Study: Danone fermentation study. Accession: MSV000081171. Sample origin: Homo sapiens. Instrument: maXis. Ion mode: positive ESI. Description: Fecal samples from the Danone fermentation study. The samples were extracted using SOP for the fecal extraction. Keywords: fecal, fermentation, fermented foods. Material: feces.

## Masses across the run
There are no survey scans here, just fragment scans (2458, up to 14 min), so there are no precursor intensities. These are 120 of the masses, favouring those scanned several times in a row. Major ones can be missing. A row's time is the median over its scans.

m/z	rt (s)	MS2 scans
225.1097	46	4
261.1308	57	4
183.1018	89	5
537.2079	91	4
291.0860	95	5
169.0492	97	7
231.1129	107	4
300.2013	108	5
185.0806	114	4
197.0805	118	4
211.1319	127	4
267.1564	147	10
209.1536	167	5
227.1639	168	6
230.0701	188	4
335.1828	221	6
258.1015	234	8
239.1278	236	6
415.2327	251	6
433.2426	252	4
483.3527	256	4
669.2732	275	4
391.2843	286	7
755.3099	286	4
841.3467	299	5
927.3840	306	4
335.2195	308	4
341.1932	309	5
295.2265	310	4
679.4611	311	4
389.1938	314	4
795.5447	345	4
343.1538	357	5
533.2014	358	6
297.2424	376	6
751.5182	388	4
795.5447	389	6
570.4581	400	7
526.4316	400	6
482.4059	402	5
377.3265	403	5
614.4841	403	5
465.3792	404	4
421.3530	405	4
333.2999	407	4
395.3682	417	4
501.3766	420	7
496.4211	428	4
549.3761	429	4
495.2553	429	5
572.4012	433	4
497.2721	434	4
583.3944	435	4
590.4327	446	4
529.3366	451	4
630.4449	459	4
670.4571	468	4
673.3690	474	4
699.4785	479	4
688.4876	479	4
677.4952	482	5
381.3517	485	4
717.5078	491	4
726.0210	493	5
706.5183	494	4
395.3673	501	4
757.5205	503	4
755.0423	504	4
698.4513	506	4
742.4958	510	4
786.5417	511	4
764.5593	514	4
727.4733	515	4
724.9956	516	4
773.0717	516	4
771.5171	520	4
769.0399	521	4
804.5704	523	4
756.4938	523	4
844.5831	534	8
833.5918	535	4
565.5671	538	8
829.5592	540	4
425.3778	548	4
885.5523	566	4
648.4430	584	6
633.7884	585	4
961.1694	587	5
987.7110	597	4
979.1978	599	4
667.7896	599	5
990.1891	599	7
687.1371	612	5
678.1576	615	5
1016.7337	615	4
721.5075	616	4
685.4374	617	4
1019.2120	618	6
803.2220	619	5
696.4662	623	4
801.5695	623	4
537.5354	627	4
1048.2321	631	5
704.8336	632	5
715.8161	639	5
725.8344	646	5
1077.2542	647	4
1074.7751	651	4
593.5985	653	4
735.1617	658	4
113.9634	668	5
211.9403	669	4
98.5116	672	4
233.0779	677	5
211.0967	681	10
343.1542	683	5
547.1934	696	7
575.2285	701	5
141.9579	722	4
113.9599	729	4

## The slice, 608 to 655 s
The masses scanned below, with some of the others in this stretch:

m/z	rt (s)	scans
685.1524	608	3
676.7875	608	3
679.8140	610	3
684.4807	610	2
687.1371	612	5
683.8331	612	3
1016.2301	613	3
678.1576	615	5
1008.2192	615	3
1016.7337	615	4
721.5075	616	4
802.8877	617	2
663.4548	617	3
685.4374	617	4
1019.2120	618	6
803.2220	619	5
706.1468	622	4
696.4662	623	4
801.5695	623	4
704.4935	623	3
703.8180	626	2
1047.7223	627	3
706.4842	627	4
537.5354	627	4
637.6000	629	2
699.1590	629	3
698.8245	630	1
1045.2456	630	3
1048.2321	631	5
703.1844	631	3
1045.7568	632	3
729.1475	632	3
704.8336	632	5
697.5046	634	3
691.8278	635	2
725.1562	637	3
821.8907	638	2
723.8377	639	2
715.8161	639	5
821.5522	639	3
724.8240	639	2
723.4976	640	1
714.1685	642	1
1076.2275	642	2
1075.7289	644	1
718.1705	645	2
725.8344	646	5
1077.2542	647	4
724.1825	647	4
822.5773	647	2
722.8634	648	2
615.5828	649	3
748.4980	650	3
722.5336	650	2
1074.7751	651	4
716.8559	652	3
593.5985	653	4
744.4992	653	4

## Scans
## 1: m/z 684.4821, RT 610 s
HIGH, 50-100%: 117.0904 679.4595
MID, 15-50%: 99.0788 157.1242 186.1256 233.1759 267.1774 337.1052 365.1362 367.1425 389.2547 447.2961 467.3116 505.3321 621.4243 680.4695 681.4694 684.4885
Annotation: Formula: undetermined. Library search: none.

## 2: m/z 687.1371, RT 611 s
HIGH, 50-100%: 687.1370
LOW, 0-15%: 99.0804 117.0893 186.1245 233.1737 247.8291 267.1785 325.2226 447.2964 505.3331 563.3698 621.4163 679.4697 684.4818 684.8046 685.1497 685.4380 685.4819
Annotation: Formula: undetermined. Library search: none.

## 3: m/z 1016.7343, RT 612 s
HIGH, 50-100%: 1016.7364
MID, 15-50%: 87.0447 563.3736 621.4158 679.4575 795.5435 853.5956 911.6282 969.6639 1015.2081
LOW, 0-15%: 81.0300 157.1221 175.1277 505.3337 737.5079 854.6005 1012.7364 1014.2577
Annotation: By mass alone: 87.0447 C4H7O2+. Formula: undetermined. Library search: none.

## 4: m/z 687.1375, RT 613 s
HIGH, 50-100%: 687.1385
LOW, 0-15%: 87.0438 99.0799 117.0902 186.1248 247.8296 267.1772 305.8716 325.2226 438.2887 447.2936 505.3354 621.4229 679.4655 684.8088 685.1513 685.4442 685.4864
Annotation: By mass alone: 87.0438 C4H7O2+. Formula: undetermined. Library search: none.

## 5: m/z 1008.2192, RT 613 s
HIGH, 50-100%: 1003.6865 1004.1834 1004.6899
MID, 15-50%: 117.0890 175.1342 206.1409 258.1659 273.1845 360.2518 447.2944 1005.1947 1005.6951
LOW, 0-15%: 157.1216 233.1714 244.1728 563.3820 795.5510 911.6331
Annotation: Formula: undetermined. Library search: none.

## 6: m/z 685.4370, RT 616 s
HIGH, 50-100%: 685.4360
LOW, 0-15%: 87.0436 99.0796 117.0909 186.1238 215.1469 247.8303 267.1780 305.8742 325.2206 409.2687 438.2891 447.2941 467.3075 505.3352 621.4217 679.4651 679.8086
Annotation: Best ion formula, uncertain: C42H63NaO4P+. This ion alone may not settle the call.

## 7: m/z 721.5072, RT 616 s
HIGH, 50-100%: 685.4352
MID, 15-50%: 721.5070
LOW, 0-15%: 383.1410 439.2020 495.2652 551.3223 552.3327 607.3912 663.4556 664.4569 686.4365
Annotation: Best ion formula, uncertain: C44H70N2O4P+. This ion alone may not settle the call. Some main peaks are unassigned, so the spectrum may be mixed.

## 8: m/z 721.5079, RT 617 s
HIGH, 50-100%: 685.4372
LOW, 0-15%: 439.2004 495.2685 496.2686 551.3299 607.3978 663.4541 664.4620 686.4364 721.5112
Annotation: Best ion formula, uncertain: C44H70N2O4P+. This ion alone may not settle the call. Some main peaks are unassigned, so the spectrum may be mixed.

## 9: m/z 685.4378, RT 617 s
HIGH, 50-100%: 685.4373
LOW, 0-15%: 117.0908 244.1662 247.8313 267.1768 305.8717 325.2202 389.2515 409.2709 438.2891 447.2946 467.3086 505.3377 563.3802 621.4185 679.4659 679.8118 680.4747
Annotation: Best ion formula, uncertain: C42H63NaO4P+. This ion alone may not settle the call.

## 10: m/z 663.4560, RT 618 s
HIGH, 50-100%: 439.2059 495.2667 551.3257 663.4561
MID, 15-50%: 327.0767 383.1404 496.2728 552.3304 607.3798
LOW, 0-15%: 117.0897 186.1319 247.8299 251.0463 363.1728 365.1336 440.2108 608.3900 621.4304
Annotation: Likely Tris(2,4-di-tert-butylphenyl)phosphate, CC(C)(C)c1ccc(OP(=O)(Oc2ccc(C(C)(C)C)cc2C(C)(C)C)Oc2ccc(C(C)(C)C)cc2C(C)(C)C)c(C(C)(C)C)c1 (C42H63O4P, [M+H]+). Confidence 0.80.
Annotated peaks:
- 251.0463 C12H12O4P+
- 327.0767 C18H16O4P+
- 383.1404 C22H24O4P+
- 495.2667 C30H40O4P+
- 551.3257 C34H48O4P+
- 663.4561 precursor
Possible structures for C42H63O4P [M+H]+ (probability):
- 0.80 Tris(2,4-di-tert-butylphenyl)phosphate, CC(C)(C)c1ccc(OP(=O)(Oc2ccc(C(C)(C)C)cc2C(C)(C)C)Oc2ccc(C(C)(C)C)cc2C(C)(C)C)c(C(C)(C)C)c1
- 0.20 something else

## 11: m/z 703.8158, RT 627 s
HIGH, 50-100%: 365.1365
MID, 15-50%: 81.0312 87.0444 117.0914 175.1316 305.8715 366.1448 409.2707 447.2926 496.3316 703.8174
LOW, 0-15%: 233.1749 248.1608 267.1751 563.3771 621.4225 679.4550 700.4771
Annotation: By mass alone: 117.0914 C6H13O2+, 87.0444 C4H7O2+. Formula: undetermined. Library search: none.

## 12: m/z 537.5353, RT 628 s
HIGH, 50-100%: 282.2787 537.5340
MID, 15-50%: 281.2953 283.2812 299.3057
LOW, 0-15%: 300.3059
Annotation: Tentatively N-[2-(hexadecanoylamino)ethyl]hexadecanamide, CCCCCCCCCCCCCCCC(=O)NCCNC(=O)CCCCCCCCCCCCCCC or a related isomer (C34H68N2O2, [M+H]+). Confidence 0.68.
Annotated peaks:
- 281.2953 C18H37N2+
- 282.2787 C18H36NO+
- 299.3057 C18H39N2O+
- 537.5340 precursor

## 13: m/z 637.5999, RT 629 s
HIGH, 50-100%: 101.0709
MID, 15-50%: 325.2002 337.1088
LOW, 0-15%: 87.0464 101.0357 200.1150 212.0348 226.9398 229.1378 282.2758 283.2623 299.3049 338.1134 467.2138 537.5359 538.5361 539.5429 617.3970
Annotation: Reads as inorganic or metal-containing ion. A better scan would help confirm this. Confidence 0.78.

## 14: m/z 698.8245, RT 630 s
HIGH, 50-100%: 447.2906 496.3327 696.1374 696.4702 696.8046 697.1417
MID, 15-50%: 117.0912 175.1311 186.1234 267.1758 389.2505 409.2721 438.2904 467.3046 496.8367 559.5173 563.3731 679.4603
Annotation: By mass alone: 117.0912 C6H13O2+. Formula: undetermined. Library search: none.

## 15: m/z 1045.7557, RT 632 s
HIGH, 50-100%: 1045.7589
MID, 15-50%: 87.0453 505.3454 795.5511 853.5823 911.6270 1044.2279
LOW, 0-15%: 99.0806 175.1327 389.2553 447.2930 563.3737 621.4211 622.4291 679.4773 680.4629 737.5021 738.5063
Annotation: By mass alone: 99.0806 C6H11O+. Formula: undetermined. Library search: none.

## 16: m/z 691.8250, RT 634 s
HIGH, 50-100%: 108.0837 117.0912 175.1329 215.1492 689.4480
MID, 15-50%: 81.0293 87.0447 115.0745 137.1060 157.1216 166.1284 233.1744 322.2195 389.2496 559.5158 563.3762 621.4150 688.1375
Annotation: By mass alone: 117.0912 C6H13O2+, 87.0447 C4H7O2+. Formula: undetermined. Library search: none.

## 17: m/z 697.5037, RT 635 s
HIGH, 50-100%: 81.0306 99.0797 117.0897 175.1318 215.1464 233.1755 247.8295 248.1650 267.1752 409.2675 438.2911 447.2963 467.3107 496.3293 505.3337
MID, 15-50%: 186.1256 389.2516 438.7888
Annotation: Formula: undetermined. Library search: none.

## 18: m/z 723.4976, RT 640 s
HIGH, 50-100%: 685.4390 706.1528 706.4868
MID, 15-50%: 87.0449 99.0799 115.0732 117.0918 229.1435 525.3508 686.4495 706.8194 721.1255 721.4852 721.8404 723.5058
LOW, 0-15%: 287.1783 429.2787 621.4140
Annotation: By mass alone: 117.0918 C6H13O2+, 87.0449 C4H7O2+. Formula: undetermined. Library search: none.

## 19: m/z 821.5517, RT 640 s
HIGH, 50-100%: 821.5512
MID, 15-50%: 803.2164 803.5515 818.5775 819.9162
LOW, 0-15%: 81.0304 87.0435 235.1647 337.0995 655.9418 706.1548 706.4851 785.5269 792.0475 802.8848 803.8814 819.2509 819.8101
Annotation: Mass differences fit 2 H2O to 785.5269. By mass alone: 87.0435 C4H7O2+. Formula: undetermined. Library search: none.

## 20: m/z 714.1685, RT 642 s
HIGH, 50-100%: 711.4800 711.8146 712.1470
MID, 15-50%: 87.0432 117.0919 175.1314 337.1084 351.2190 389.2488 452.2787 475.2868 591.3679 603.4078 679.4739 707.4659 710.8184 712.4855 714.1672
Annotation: By mass alone: 87.0432 C4H7O2+. Formula: undetermined. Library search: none.

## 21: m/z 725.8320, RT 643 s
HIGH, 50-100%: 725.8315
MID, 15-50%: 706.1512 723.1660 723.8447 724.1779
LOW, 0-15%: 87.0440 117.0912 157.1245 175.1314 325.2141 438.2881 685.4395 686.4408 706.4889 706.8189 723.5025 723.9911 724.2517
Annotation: By mass alone: 117.0912 C6H13O2+, 87.0440 C4H7O2+. Formula: undetermined. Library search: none.

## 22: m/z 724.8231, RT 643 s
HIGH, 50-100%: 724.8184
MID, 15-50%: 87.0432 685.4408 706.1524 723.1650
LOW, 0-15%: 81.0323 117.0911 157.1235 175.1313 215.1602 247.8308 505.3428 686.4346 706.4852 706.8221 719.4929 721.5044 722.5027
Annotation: By mass alone: 117.0911 C6H13O2+, 87.0432 C4H7O2+. Formula: undetermined. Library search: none.

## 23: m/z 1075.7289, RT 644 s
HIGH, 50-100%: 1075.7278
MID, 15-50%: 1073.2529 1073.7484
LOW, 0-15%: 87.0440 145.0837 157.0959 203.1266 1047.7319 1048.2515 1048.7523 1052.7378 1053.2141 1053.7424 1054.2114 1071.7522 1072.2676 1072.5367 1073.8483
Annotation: Mass differences fit CO to 1047.7319. By mass alone: 87.0440 C4H7O2+. Formula: undetermined. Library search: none.

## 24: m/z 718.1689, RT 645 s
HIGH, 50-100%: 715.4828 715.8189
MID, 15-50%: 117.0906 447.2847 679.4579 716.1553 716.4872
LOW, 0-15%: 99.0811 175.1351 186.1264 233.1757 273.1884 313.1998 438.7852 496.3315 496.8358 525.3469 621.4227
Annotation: By mass alone: 99.0811 C6H11O+. Formula: undetermined. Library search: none.

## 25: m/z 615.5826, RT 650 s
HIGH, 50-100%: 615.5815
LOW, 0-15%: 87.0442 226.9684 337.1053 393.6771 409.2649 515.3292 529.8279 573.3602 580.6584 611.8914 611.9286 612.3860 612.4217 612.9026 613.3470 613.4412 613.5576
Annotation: Best ion formula, uncertain: C38H76N2NaO2+. This ion alone may not settle the call.

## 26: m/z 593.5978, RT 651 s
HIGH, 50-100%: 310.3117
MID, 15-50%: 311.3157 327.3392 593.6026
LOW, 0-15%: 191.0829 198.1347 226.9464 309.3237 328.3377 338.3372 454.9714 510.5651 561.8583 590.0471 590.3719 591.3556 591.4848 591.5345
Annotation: Tentatively CCCCCCCCCCCCCCCCCC(=O)NCCNC(=O)CCCCCCCCCCCCCCCCC or a related isomer (C38H76N2O2, [M+H]+). A better scan would help confirm this. Confidence 0.62.
Annotated peaks:
- 310.3117 C20H40NO+
- 593.6026 precursor

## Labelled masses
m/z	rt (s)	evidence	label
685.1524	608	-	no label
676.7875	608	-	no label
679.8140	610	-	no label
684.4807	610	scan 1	no label
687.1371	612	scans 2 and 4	no label
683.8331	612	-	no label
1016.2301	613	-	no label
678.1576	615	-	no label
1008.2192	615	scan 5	no label
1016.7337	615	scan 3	no label
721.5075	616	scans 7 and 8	tentatively C44H70N2O4P+ (the spectrum may be mixed)
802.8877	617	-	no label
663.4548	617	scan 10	likely Tris(2,4-di-tert-butylphenyl)phosphate, C42H63O4P [M+H]+, usually a lab contaminant
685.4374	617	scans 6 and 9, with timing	probably [M+Na]+ of the molecule that gives 663.4548 (likely Tris(2,4-di-tert-butylphenyl)phosphate), usually a lab contaminant
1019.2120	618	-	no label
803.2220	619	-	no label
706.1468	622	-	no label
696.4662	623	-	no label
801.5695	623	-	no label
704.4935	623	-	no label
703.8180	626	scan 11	no label
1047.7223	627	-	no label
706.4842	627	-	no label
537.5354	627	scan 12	tentatively N-[2-(hexadecanoylamino)ethyl]hexadecanamide or an isomer, C34H68N2O2 [M+H]+, usually a lab contaminant
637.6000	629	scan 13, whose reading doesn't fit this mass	no label
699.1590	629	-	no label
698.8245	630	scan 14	no label
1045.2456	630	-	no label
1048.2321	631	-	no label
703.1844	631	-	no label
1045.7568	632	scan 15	no label
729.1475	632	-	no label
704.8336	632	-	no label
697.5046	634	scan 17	no label
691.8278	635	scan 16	no label
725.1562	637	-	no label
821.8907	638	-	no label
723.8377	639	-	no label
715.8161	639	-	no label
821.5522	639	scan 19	no label
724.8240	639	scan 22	no label
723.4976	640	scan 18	no label
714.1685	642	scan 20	no label
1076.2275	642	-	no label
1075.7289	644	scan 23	no label
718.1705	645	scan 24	no label
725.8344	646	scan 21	no label
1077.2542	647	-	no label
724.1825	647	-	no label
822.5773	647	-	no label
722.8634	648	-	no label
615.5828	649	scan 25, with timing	probably [M+Na]+ of the molecule that gives 593.5985 (C38H76N2O2), usually a lab contaminant
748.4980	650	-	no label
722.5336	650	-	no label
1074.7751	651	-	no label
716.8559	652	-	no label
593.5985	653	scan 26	tentatively CCCCCCCCCCCCCCCCCC(=O)NCCNC(=O)CCCCCCCCCCCCCCCCC or an isomer, C38H76N2O2 [M+H]+, usually a lab contaminant
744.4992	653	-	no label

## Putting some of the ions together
- At 617 s, 2 masses probably come from one molecule, likely Tris(2,4-di-tert-butylphenyl)phosphate (C42H63O4P), usually a lab contaminant: 663.4548 [M+H]+ and 685.4374 [M+Na]+.
- At 653 s, 2 masses probably come from one molecule, tentatively CCCCCCCCCCCCCCCCCC(=O)NCCNC(=O)CCCCCCCCCCCCCCCCC or an isomer (C38H76N2O2), usually a lab contaminant: 593.5985 [M+H]+ and 615.5828 [M+Na]+.